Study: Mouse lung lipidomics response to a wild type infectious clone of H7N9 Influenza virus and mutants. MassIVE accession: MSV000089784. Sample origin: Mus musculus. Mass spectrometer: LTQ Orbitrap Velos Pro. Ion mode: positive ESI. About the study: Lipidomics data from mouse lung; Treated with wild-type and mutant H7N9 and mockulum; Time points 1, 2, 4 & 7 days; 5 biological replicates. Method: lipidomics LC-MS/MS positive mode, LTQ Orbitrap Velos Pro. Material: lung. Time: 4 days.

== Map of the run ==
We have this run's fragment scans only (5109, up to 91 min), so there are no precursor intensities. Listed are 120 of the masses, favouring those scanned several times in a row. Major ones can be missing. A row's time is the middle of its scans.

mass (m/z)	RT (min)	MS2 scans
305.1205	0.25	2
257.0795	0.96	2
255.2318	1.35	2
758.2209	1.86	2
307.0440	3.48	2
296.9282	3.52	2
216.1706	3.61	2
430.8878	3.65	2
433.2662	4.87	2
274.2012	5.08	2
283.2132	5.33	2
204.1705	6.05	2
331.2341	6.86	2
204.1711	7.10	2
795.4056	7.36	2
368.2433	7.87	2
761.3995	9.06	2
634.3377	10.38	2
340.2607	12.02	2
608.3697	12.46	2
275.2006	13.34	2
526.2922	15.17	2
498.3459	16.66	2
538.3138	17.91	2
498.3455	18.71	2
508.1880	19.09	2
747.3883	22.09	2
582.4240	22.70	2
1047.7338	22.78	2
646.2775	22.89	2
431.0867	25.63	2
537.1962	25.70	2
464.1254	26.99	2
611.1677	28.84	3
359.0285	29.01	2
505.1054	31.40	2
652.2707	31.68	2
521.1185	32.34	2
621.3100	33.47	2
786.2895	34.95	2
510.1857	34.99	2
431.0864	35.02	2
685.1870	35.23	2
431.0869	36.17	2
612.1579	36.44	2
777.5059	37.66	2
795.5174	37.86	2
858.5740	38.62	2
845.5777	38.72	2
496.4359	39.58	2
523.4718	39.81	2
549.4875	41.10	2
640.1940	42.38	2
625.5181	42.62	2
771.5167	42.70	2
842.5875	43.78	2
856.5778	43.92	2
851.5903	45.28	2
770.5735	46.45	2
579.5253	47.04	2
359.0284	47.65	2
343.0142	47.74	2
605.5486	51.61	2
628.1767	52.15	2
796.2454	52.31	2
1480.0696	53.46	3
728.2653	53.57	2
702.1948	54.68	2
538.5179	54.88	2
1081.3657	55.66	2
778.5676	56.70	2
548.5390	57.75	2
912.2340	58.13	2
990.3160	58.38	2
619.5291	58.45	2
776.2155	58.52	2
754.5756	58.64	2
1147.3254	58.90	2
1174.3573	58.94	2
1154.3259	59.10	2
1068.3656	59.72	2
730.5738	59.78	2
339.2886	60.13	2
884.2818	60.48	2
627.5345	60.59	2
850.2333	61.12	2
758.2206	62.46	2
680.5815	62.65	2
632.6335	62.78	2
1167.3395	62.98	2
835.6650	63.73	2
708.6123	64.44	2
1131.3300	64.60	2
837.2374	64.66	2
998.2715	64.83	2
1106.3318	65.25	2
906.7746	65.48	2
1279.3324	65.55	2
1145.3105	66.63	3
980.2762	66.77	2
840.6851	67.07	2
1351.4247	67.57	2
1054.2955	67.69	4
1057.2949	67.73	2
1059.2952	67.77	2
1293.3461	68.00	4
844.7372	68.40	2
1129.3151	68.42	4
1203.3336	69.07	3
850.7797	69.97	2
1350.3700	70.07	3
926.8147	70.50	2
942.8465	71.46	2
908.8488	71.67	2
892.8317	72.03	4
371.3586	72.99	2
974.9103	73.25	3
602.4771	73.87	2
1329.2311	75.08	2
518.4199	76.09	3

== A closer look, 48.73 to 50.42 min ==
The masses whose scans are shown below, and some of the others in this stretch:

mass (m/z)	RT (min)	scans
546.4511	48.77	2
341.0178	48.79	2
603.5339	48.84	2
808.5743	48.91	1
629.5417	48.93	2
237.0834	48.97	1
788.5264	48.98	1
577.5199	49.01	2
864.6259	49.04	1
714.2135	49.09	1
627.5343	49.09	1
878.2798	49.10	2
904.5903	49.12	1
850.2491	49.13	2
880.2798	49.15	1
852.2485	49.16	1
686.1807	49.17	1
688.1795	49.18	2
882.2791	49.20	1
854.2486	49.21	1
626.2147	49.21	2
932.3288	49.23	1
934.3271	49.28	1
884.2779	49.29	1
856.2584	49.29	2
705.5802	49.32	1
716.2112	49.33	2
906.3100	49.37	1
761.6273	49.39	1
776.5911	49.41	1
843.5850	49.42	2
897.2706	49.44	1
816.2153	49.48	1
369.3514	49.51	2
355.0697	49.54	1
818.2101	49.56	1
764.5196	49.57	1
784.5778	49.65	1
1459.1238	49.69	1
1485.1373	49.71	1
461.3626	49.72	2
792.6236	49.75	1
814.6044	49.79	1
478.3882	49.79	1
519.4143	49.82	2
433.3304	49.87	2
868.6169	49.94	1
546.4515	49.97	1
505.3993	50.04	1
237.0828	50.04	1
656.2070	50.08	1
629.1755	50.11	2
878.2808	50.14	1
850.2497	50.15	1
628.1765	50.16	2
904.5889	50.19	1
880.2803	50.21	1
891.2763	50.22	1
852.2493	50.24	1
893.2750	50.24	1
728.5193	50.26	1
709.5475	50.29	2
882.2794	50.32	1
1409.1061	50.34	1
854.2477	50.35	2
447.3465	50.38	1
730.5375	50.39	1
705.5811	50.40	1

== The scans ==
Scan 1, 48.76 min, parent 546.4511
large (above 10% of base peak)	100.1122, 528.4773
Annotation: Ion C34H60NO4+, likely [M+H]+ of C34H59NO4; structure open. (p = 0.77).
Peak assignments:
- 100.1122 C6H14N+

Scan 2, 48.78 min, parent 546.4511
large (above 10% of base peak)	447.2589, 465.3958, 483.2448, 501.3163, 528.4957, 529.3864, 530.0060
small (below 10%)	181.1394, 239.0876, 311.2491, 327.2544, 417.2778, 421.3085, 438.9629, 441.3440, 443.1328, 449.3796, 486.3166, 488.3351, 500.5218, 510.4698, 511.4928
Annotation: Best ion formula, uncertain: C34H60NO4+. Some main peaks are unassigned, so the spectrum may be mixed.

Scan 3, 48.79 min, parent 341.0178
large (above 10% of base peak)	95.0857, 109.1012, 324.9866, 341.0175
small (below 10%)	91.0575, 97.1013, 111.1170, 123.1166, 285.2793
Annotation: Small ions: 123.1166 C9H15+, 109.1012 C8H13+, 97.1013 C7H13+, 95.0857 C7H11+. Formula candidates: C10H15O9P2+ 0.38.

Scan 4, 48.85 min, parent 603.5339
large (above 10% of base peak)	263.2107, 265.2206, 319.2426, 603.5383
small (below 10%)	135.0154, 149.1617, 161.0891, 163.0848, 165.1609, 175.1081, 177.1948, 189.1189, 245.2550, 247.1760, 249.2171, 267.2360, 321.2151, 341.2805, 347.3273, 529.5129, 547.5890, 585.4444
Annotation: Best ion formula, uncertain: C39H71O4+. This scan alone may not settle the call.

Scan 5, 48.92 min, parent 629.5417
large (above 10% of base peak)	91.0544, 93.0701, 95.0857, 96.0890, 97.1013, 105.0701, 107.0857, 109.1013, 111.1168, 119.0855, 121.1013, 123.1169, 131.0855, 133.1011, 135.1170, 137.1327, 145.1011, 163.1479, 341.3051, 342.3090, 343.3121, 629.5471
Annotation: Small ions: 163.1479 C12H19+, 145.1011 C11H13+, 137.1327 C10H17+, 135.1170 C10H15+, 133.1011 C10H13+, 131.0855 C10H11+, 123.1169 C9H15+, 121.1013 C9H13+, 119.0855 C9H11+, 111.1168 C8H15+, 109.1013 C8H13+, 107.0857 C8H11+, 105.0701 C8H9+, 97.1013 C7H13+, 95.0857 C7H11+, 93.0701 C7H9+, 91.0544 C7H7+.

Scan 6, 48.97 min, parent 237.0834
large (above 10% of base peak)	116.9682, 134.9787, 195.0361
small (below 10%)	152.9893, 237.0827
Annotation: Likely inorganic or metal-containing ion. (p = 0.93)

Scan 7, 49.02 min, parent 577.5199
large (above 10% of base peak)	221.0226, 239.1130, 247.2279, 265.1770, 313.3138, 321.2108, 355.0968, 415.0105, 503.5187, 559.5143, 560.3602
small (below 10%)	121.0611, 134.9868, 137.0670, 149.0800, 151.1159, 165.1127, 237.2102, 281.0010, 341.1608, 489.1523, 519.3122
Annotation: The ion is C37H69O4+. This scan alone may not settle the call.

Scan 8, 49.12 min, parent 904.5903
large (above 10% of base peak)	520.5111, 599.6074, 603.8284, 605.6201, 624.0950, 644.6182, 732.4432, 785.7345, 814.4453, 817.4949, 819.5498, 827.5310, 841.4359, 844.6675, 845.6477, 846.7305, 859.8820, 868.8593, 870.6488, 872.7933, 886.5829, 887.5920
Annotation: Best ion formula, uncertain: C47H87NO13P+.

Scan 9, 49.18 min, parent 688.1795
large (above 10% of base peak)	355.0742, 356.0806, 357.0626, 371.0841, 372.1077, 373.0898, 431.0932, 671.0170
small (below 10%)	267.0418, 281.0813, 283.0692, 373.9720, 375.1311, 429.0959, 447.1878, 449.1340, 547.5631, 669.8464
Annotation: Likely siloxane background ion. This scan alone may not settle the call. (p = 0.93)

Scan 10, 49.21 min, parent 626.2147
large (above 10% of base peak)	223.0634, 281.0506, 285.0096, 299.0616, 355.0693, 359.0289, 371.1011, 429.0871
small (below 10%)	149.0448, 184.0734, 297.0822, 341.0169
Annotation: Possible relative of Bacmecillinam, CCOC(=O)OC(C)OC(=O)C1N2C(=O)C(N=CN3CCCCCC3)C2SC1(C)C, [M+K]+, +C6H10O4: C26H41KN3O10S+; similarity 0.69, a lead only.

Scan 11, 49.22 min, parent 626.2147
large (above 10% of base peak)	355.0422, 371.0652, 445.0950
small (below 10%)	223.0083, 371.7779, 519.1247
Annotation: Likely siloxane background ion. This scan alone may not settle the call. (p = 0.93)

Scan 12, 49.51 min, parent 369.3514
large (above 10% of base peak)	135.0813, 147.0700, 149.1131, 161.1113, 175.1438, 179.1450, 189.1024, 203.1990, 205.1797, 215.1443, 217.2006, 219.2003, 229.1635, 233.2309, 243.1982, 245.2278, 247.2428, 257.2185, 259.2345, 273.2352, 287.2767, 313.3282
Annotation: The ion is C27H45+. This scan alone may not settle the call. Some main peaks are unassigned, so the spectrum may be mixed.

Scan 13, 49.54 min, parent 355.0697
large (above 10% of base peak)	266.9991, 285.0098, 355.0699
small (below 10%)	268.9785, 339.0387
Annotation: Likely siloxane background ion. (p = 0.95)

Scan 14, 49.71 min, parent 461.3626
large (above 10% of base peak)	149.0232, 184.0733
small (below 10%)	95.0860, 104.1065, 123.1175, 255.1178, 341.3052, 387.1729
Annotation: Ion C29H49O4+, likely [M+H]+ of C29H48O4; structure open. (p = 0.88). Likely class: Benzene and substituted derivatives.
Ranked candidates for C29H48O4 [M+H]+:
- 1-O-decyl 2-O-undecyl benzene-1,2-dicarboxylate, CCCCCCCCCCCOC(=O)c1ccccc1C(=O)OCCCCCCCCCC (0.16)
- 2-henicosoxycarbonylbenzoic acid, CCCCCCCCCCCCCCCCCCCCCOC(=O)c1ccccc1C(=O)O (0.10)
- 2-O-heptan-2-yl 1-O-tetradecyl benzene-1,2-dicarboxylate, CCCCCCCCCCCCCCOC(=O)c1ccccc1C(=O)OC(C)CCCCC (0.03)
- not listed (0.71)
Peak assignments:
- 149.0232 C8H5O3+

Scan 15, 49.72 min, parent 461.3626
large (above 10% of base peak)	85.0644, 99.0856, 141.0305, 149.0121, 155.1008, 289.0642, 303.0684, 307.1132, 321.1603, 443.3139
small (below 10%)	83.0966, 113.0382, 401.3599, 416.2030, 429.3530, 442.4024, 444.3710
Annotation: The ion is C29H49O4+. This scan alone may not settle the call. Some main peaks are unassigned, so the spectrum may be mixed.

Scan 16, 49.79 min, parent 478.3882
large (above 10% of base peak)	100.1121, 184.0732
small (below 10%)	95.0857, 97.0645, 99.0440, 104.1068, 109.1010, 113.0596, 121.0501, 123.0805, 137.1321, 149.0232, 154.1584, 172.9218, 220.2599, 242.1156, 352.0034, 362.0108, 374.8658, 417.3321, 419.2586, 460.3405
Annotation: Small ions: 113.0596 C6H9O2+, 109.1010 C8H13+, 100.1121 C6H14N+, 95.0857 C7H11+.

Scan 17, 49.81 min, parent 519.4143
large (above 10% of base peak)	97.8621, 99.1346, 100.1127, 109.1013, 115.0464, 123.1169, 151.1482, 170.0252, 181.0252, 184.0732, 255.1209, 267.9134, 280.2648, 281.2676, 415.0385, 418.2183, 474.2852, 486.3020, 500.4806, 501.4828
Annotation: Small ions: 151.1482 C11H19+, 123.1169 C9H15+, 109.1013 C8H13+, 100.1127 C6H14N+.

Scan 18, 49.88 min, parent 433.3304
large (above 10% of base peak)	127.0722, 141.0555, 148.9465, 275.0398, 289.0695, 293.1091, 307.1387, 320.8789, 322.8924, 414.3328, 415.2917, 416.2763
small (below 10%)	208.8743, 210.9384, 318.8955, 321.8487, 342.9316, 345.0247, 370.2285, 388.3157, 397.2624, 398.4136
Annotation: Best ion formula, uncertain: C27H45O4+. Some main peaks are unassigned, so the spectrum may be mixed.

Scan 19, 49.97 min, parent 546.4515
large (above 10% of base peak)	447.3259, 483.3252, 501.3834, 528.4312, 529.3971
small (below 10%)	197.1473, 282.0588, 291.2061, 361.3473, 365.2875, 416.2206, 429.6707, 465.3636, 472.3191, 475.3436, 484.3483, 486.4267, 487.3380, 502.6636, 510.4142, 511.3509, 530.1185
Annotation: Best ion formula, uncertain: C34H60NO4+. This scan alone may not settle the call. Some main peaks are unassigned, so the spectrum may be mixed.

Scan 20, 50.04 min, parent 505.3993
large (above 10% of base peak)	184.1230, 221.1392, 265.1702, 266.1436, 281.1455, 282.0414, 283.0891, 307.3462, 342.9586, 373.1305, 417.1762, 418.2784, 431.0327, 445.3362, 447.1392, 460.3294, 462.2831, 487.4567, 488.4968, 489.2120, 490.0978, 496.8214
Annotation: Best ion formula, uncertain: C30H53N2O4+. This scan alone may not settle the call. Some main peaks are unassigned, so the spectrum may be mixed.

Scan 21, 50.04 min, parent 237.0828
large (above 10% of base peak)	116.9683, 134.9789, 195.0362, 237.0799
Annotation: Likely inorganic or metal-containing ion. (p = 0.93)

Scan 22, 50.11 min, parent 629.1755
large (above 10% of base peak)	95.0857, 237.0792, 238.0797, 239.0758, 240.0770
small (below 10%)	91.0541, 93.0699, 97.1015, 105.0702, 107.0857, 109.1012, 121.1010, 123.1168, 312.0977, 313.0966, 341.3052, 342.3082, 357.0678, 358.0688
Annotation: Small ions: 109.1012 C8H13+, 95.0857 C7H11+.

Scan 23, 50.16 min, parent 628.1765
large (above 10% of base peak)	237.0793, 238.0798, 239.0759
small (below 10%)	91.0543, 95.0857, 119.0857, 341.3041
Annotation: Small ions: 95.0857 C7H11+. Formula candidates: C29H30N3O13+ 0.24.

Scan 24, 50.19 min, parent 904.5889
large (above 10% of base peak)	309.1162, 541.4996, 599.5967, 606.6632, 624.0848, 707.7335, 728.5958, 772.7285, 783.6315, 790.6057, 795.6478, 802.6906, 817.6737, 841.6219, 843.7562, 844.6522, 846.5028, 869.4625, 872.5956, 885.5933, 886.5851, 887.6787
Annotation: Best ion formula, uncertain: C47H87NO13P+.

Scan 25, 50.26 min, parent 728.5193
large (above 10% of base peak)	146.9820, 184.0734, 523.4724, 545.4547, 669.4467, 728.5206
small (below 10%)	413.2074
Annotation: Ion C38H76NNaO8P+, likely [M+Na]+ of C38H76NO8P; structure open. (p = 0.90). Likely class: Glycerophospholipids.
Peak assignments:
- 146.9820 C2H5NaO4P+
- 523.4724 C33H63O4+
- 669.4467 C35H67NaO8P+ (C3H9N lost)
- 728.5206 C38H76NNaO8P+ (precursor)

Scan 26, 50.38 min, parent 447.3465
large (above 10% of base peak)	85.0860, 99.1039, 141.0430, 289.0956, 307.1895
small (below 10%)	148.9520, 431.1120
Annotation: Best ion formula, uncertain: C28H47O4+. This scan alone may not settle the call. Some main peaks are unassigned, so the spectrum may be mixed.

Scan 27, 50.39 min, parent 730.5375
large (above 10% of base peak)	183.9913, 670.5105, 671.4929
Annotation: Best ion formula, uncertain: C40H77NO8P+. This scan alone may not settle the call. (p = 0.70).
Peak assignments:
- 183.9913 C7H5O4P+•

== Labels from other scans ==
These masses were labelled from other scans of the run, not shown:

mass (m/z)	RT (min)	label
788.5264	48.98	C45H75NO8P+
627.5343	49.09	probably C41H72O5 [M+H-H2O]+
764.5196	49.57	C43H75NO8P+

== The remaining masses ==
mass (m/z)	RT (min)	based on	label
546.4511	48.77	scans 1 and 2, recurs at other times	probably C34H59NO4 [M+H]+ (perhaps background, or a peak's tail)
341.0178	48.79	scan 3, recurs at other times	unknown (perhaps background, or a peak's tail)
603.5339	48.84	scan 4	tentatively C39H71O4+
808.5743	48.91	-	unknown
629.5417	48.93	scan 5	unknown
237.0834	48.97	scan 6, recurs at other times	probably an inorganic or metal-containing ion (perhaps background, or a peak's tail)
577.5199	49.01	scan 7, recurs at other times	probably C37H69O4+ (perhaps background, or a peak's tail)
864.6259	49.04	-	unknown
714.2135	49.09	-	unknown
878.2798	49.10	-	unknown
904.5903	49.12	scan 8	tentatively C47H87NO13P+
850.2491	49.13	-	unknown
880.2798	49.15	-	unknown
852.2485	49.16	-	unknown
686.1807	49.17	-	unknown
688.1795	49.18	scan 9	probably a siloxane background ion
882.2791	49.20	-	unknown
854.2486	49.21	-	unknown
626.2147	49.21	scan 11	probably a siloxane background ion
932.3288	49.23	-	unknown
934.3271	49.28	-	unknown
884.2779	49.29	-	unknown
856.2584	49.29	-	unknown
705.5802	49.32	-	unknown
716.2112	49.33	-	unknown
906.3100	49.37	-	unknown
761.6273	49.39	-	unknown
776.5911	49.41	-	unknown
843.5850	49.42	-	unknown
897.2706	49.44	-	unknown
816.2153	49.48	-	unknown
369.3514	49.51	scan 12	probably C27H45+ (the spectrum may be mixed)
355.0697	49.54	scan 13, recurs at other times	probably a siloxane background ion (perhaps background, or a peak's tail)
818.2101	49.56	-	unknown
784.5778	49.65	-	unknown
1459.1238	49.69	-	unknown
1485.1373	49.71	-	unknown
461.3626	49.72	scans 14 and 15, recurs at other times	probably C29H48O4 [M+H]+ (perhaps background, or a peak's tail)
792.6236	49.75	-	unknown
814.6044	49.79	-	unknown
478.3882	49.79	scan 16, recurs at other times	unknown (perhaps background, or a peak's tail)
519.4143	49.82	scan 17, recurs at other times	unknown (perhaps background, or a peak's tail)
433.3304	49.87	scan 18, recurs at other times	tentatively C27H45O4+ (the spectrum may be mixed) (perhaps background, or a peak's tail)
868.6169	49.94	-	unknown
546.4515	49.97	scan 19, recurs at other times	tentatively C34H60NO4+ (the spectrum may be mixed) (perhaps background, or a peak's tail)
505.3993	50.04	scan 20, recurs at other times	tentatively C30H53N2O4+ (the spectrum may be mixed) (perhaps background, or a peak's tail)
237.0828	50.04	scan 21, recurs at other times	probably an inorganic or metal-containing ion (perhaps background, or a peak's tail)
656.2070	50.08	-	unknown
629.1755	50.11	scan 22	unknown
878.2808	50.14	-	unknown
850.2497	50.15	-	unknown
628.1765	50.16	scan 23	unknown
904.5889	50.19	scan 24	tentatively C47H87NO13P+
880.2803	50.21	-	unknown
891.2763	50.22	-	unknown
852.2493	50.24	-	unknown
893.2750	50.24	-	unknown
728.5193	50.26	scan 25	probably C38H76NO8P [M+Na]+
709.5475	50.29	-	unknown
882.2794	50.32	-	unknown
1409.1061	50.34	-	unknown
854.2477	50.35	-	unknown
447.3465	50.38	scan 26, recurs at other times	tentatively C28H47O4+ (the spectrum may be mixed) (perhaps background, or a peak's tail)
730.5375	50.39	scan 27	tentatively C40H77NO8P+
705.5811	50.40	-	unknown